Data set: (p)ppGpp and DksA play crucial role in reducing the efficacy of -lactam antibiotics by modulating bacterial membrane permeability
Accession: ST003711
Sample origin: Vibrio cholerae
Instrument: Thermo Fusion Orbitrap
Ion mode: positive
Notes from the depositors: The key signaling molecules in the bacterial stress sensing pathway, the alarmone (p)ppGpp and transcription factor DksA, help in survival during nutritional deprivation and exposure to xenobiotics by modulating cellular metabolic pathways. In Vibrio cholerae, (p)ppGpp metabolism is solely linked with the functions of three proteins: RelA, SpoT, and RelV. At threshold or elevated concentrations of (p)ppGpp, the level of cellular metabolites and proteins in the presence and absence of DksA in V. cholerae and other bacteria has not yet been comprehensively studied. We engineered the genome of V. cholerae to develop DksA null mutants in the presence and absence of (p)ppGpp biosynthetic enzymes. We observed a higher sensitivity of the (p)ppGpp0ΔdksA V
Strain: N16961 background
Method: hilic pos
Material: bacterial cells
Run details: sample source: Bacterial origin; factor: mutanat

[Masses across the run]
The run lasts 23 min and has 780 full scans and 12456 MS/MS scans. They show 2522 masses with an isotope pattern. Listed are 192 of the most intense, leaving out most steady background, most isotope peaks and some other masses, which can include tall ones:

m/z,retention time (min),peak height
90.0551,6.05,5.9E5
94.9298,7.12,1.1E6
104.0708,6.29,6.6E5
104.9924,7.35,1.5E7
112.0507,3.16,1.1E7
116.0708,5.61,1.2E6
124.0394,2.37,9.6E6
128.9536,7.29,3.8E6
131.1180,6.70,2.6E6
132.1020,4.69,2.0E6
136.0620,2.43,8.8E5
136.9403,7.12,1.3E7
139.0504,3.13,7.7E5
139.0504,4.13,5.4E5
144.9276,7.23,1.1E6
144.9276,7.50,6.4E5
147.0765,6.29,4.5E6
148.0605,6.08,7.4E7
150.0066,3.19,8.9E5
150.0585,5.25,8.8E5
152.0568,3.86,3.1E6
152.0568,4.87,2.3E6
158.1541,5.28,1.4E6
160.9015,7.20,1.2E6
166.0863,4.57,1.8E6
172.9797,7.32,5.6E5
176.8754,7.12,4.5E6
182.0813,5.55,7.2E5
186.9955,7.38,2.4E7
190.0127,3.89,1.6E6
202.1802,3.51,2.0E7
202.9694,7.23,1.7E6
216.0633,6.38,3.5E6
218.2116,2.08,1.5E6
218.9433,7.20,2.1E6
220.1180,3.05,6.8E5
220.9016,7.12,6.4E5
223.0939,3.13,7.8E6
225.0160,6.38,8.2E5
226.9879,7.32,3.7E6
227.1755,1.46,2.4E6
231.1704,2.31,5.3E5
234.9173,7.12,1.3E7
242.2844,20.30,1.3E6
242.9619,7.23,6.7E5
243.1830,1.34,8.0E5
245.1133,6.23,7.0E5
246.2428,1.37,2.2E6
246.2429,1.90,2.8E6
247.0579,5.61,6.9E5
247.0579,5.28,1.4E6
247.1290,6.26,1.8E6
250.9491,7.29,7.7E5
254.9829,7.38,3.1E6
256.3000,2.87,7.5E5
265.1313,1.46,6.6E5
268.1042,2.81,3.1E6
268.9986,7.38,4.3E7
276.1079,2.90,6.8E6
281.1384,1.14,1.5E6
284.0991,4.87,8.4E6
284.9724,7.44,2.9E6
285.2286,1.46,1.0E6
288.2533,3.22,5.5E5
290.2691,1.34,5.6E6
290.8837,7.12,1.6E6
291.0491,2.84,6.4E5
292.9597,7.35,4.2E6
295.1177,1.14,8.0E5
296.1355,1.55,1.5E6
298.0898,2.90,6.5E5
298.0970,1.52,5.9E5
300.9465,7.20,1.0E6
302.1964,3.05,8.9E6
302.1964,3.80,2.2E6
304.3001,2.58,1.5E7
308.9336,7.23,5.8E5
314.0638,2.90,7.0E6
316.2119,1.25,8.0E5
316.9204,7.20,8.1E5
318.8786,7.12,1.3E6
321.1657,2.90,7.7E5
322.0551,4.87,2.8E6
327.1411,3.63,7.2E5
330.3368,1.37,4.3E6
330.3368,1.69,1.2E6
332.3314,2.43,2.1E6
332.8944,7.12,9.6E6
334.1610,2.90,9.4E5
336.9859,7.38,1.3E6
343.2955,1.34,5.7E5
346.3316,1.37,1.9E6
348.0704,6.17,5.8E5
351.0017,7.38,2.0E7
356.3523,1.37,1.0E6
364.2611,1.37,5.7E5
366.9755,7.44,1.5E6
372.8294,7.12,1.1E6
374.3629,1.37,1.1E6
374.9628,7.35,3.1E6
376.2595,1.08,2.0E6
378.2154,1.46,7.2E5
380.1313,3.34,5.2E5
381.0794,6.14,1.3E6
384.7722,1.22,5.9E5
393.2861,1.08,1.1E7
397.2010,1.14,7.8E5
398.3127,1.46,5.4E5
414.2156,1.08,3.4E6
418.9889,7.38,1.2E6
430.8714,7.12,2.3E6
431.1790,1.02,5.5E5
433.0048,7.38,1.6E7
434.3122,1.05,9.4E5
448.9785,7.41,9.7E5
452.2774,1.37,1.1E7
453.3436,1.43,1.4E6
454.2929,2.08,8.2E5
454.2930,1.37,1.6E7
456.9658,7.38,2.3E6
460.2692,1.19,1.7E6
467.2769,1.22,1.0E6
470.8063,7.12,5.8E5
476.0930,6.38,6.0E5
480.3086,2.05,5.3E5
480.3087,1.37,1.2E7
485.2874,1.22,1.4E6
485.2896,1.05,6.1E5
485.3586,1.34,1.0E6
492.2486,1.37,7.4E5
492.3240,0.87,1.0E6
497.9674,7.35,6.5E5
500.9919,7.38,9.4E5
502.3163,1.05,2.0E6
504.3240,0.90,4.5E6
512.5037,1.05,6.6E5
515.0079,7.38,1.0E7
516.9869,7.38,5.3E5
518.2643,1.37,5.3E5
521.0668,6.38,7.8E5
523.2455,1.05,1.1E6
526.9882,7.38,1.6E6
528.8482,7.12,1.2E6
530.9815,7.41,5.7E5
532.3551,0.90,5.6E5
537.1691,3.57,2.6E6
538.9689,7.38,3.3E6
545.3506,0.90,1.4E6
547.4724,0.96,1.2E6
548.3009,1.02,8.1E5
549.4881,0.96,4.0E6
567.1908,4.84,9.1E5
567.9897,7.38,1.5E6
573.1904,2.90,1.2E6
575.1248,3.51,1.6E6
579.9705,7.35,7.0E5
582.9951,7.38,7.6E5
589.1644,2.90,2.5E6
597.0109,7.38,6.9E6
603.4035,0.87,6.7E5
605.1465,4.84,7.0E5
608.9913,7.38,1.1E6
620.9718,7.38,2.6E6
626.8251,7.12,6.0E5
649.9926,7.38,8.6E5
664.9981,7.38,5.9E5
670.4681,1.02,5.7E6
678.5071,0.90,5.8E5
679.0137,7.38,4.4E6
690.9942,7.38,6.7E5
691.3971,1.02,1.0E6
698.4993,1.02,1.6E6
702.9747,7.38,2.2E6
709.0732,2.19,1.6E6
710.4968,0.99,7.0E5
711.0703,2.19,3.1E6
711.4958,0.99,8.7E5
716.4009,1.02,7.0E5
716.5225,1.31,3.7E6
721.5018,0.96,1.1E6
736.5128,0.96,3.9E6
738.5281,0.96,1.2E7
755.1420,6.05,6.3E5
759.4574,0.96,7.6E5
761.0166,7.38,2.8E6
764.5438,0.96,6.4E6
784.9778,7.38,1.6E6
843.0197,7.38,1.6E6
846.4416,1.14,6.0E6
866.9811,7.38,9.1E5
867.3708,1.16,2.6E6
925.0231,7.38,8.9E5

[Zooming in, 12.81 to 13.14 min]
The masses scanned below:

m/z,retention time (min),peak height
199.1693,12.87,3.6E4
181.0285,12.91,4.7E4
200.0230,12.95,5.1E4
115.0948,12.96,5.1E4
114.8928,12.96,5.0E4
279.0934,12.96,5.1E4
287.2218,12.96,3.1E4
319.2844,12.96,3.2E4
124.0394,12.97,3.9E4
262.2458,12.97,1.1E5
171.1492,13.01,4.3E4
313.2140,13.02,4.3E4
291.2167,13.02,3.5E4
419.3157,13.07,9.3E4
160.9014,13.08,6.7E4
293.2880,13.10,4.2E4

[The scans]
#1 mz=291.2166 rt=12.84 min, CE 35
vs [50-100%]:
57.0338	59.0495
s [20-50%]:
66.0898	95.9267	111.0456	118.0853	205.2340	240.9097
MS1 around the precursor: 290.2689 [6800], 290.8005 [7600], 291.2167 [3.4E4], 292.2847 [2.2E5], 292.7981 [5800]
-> Assigned ions: 59.0495 C3H7O+, 57.0338 C3H5O+. Tentative composition C15H31O5+. Some main peaks are unassigned, so the spectrum may be mixed.

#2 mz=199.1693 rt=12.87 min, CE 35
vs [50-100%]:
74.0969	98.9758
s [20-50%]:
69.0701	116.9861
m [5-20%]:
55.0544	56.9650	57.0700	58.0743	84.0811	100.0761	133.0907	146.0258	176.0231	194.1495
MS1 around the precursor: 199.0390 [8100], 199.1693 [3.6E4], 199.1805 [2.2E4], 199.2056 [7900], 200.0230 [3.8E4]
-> Not annotated. The spectrum may be mixed.

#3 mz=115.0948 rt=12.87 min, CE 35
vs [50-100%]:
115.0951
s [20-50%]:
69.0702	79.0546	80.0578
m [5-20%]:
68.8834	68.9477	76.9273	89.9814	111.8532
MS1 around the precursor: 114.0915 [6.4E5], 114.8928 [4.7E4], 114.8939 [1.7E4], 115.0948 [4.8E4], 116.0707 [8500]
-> Precursor loses H2O + NH3 to 80.0578. Ion formula C6H12NO+; adduct and structure open. What was isolated is the M+1 isotope of that ion. The spectrum may be mixed.

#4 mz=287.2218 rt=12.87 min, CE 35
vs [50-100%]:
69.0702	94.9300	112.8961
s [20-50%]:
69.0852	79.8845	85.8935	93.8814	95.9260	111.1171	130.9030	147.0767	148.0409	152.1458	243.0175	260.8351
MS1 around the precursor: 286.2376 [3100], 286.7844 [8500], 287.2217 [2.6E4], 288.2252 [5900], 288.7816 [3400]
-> Fragment formulas: 111.1171 C8H15+, 69.0702 C5H9+. Tentative composition C16H31O4+. Some main peaks are unassigned, so the spectrum may be mixed.

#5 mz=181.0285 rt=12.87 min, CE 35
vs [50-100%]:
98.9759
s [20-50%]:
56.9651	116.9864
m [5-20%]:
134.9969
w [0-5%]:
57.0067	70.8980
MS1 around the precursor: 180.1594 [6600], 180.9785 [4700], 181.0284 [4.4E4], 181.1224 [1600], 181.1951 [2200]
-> Likely inorganic or metal-containing ion.

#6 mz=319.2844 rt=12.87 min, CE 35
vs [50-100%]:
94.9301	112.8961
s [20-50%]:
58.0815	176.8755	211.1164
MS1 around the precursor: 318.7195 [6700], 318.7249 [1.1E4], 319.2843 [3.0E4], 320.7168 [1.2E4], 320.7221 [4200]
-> Tentative composition C18H39O4+. This ion alone may not settle the call. Some main peaks are unassigned, so the spectrum may be mixed.

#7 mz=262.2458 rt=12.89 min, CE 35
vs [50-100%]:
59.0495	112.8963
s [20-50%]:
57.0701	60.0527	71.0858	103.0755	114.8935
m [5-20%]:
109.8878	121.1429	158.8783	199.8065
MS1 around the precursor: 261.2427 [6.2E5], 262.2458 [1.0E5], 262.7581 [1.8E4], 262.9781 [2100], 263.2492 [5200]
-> Ion formula C15H33O3+; adduct and structure open. What was isolated is the M+1 isotope of that ion.

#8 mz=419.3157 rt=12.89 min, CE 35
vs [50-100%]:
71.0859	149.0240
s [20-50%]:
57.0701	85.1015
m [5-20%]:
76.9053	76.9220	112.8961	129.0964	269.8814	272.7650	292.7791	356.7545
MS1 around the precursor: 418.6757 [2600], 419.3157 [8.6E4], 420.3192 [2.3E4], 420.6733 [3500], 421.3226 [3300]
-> Formula candidates: C26H43O4+ 0.78. If right, neutral C26H42O4, [M+H]+. Under C26H43O4+: assigned product ions: 149.0240 C8H5O3+, 85.1015 C6H13+, 71.0859 C5H11+, 57.0701 C4H9+. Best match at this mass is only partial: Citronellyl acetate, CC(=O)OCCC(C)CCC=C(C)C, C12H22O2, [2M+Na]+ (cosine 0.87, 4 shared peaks).

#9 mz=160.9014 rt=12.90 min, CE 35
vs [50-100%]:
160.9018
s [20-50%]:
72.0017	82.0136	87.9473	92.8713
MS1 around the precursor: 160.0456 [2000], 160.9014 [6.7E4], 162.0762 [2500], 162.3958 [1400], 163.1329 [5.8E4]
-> Likely inorganic or metal-containing ion. A better scan would help confirm this.

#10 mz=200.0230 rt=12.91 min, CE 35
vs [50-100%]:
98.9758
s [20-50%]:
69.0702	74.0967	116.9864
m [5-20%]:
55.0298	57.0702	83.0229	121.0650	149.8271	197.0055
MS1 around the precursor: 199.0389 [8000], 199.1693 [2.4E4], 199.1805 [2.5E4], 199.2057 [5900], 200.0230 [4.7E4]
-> Likely inorganic or metal-containing ion.

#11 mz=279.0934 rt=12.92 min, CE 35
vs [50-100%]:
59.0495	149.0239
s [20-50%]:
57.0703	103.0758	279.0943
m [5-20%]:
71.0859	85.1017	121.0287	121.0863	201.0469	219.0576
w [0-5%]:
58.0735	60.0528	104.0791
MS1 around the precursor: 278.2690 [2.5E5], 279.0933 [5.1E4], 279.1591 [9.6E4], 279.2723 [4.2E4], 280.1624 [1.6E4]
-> Tentative composition C18H16OP+. Some main peaks are unassigned, so the spectrum may be mixed. The spectrum may be mixed.

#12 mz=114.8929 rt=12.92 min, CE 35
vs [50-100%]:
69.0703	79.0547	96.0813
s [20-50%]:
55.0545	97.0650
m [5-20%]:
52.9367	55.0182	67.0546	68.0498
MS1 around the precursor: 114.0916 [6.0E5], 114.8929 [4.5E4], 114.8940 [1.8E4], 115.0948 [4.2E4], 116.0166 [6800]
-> Not annotated. The spectrum may be mixed.

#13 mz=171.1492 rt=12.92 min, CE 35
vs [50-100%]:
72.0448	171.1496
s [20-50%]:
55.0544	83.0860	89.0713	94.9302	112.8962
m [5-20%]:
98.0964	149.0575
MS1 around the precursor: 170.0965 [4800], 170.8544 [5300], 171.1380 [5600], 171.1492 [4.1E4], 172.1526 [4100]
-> Fragments: 98.0964 C6H12N+, 89.0713 C3H9N2O+, 83.0860 C6H11+, 72.0448 C3H6NO+, 55.0544 C4H7+. [M+H]+ of C9H18N2O; best candidate, uncertain: 3-Cyclohexyl-1,1-dimethylurea, CN(C)C(=O)NC1CCCCC1.
Ranked candidates for C9H18N2O [M+H]+: 3-Cyclohexyl-1,1-dimethylurea, CN(C)C(=O)NC1CCCCC1 0.60; N,N,4,4,6-pentamethyl-5,6-dihydro-1,3-oxazin-2-amine, CC1CC(C)(C)N=C(N(C)C)O1 0.05; other 0.35

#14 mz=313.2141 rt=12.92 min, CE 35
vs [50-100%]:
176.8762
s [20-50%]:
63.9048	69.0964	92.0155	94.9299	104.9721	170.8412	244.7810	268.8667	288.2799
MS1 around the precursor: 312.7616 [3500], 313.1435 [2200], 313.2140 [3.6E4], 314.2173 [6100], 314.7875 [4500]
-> Ion formula C16H34KO3+; adduct and structure open. This ion alone may not settle the call. Some main peaks are unassigned, so the spectrum may be mixed.

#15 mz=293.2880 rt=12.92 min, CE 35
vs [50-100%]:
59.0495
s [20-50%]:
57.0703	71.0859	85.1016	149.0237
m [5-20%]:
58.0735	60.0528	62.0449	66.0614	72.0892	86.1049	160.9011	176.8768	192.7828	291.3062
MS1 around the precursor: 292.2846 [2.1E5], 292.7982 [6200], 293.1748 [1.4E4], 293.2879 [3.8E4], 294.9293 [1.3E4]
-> C16H38NO3+; most likely C16H34O3 as [M+NH4]+. No structure assigned. What was isolated is the M+1 isotope of that ion.

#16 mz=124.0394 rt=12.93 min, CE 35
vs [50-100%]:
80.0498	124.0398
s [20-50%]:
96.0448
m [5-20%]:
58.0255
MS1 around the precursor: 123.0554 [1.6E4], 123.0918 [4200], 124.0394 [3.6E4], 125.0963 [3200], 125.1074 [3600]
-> Precursor loses CO to 96.0448, CO2 to 80.0498. Assigned ions: 96.0448 C5H6NO+, 80.0498 C5H6N+. C6H6NO2+; most likely C6H5NO2 as [M+H]+. No structure assigned.
Ranked candidates for C6H5NO2 [M+H]+: nicotinic acid, O=C(O)c1cccnc1 0.48; Isonicotinic acid, O=C(O)c1ccncc1 0.28; 5H-[1,4]dioxino[2,3-b]pyrrole, C1=COc2[nH]ccc2O1 0.03; other 0.21

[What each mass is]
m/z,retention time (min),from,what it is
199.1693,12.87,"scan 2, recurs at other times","unknown (perhaps background, or a peak's tail)"
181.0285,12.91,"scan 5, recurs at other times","probably an inorganic or metal-containing ion (perhaps background, or a peak's tail)"
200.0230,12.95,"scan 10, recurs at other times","probably an inorganic or metal-containing ion (perhaps background, or a peak's tail)"
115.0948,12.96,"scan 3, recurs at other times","perhaps an isotope peak of C6H12NO+ (perhaps background, or a peak's tail)"
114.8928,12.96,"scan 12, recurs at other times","unknown (perhaps background, or a peak's tail)"
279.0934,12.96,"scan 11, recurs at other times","tentatively C18H16OP+ (the spectrum may be mixed) (perhaps background, or a peak's tail)"
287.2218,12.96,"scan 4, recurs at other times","tentatively C16H31O4+ (the spectrum may be mixed) (perhaps background, or a peak's tail)"
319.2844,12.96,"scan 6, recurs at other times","tentatively C18H39O4+ (the spectrum may be mixed) (perhaps background, or a peak's tail)"
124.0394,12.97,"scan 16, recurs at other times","probably C6H5NO2 [M+H]+ (perhaps background, or a peak's tail)"
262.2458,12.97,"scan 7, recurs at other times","perhaps an isotope peak of C15H33O3+ (perhaps background, or a peak's tail)"
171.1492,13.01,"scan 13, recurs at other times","tentatively 3-Cyclohexyl-1,1-dimethylurea, C9H18N2O [M+H]+ (perhaps background, or a peak's tail)"
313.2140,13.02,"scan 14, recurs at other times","probably C16H34KO3+ (the spectrum may be mixed) (perhaps background, or a peak's tail)"
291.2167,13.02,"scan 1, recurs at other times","tentatively C15H31O5+ (the spectrum may be mixed) (perhaps background, or a peak's tail)"
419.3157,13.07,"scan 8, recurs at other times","unknown (perhaps background, or a peak's tail)"
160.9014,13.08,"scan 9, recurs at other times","probably an inorganic or metal-containing ion (perhaps background, or a peak's tail)"
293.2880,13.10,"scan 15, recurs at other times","perhaps an isotope peak of C16H38NO3+ (perhaps background, or a peak's tail)"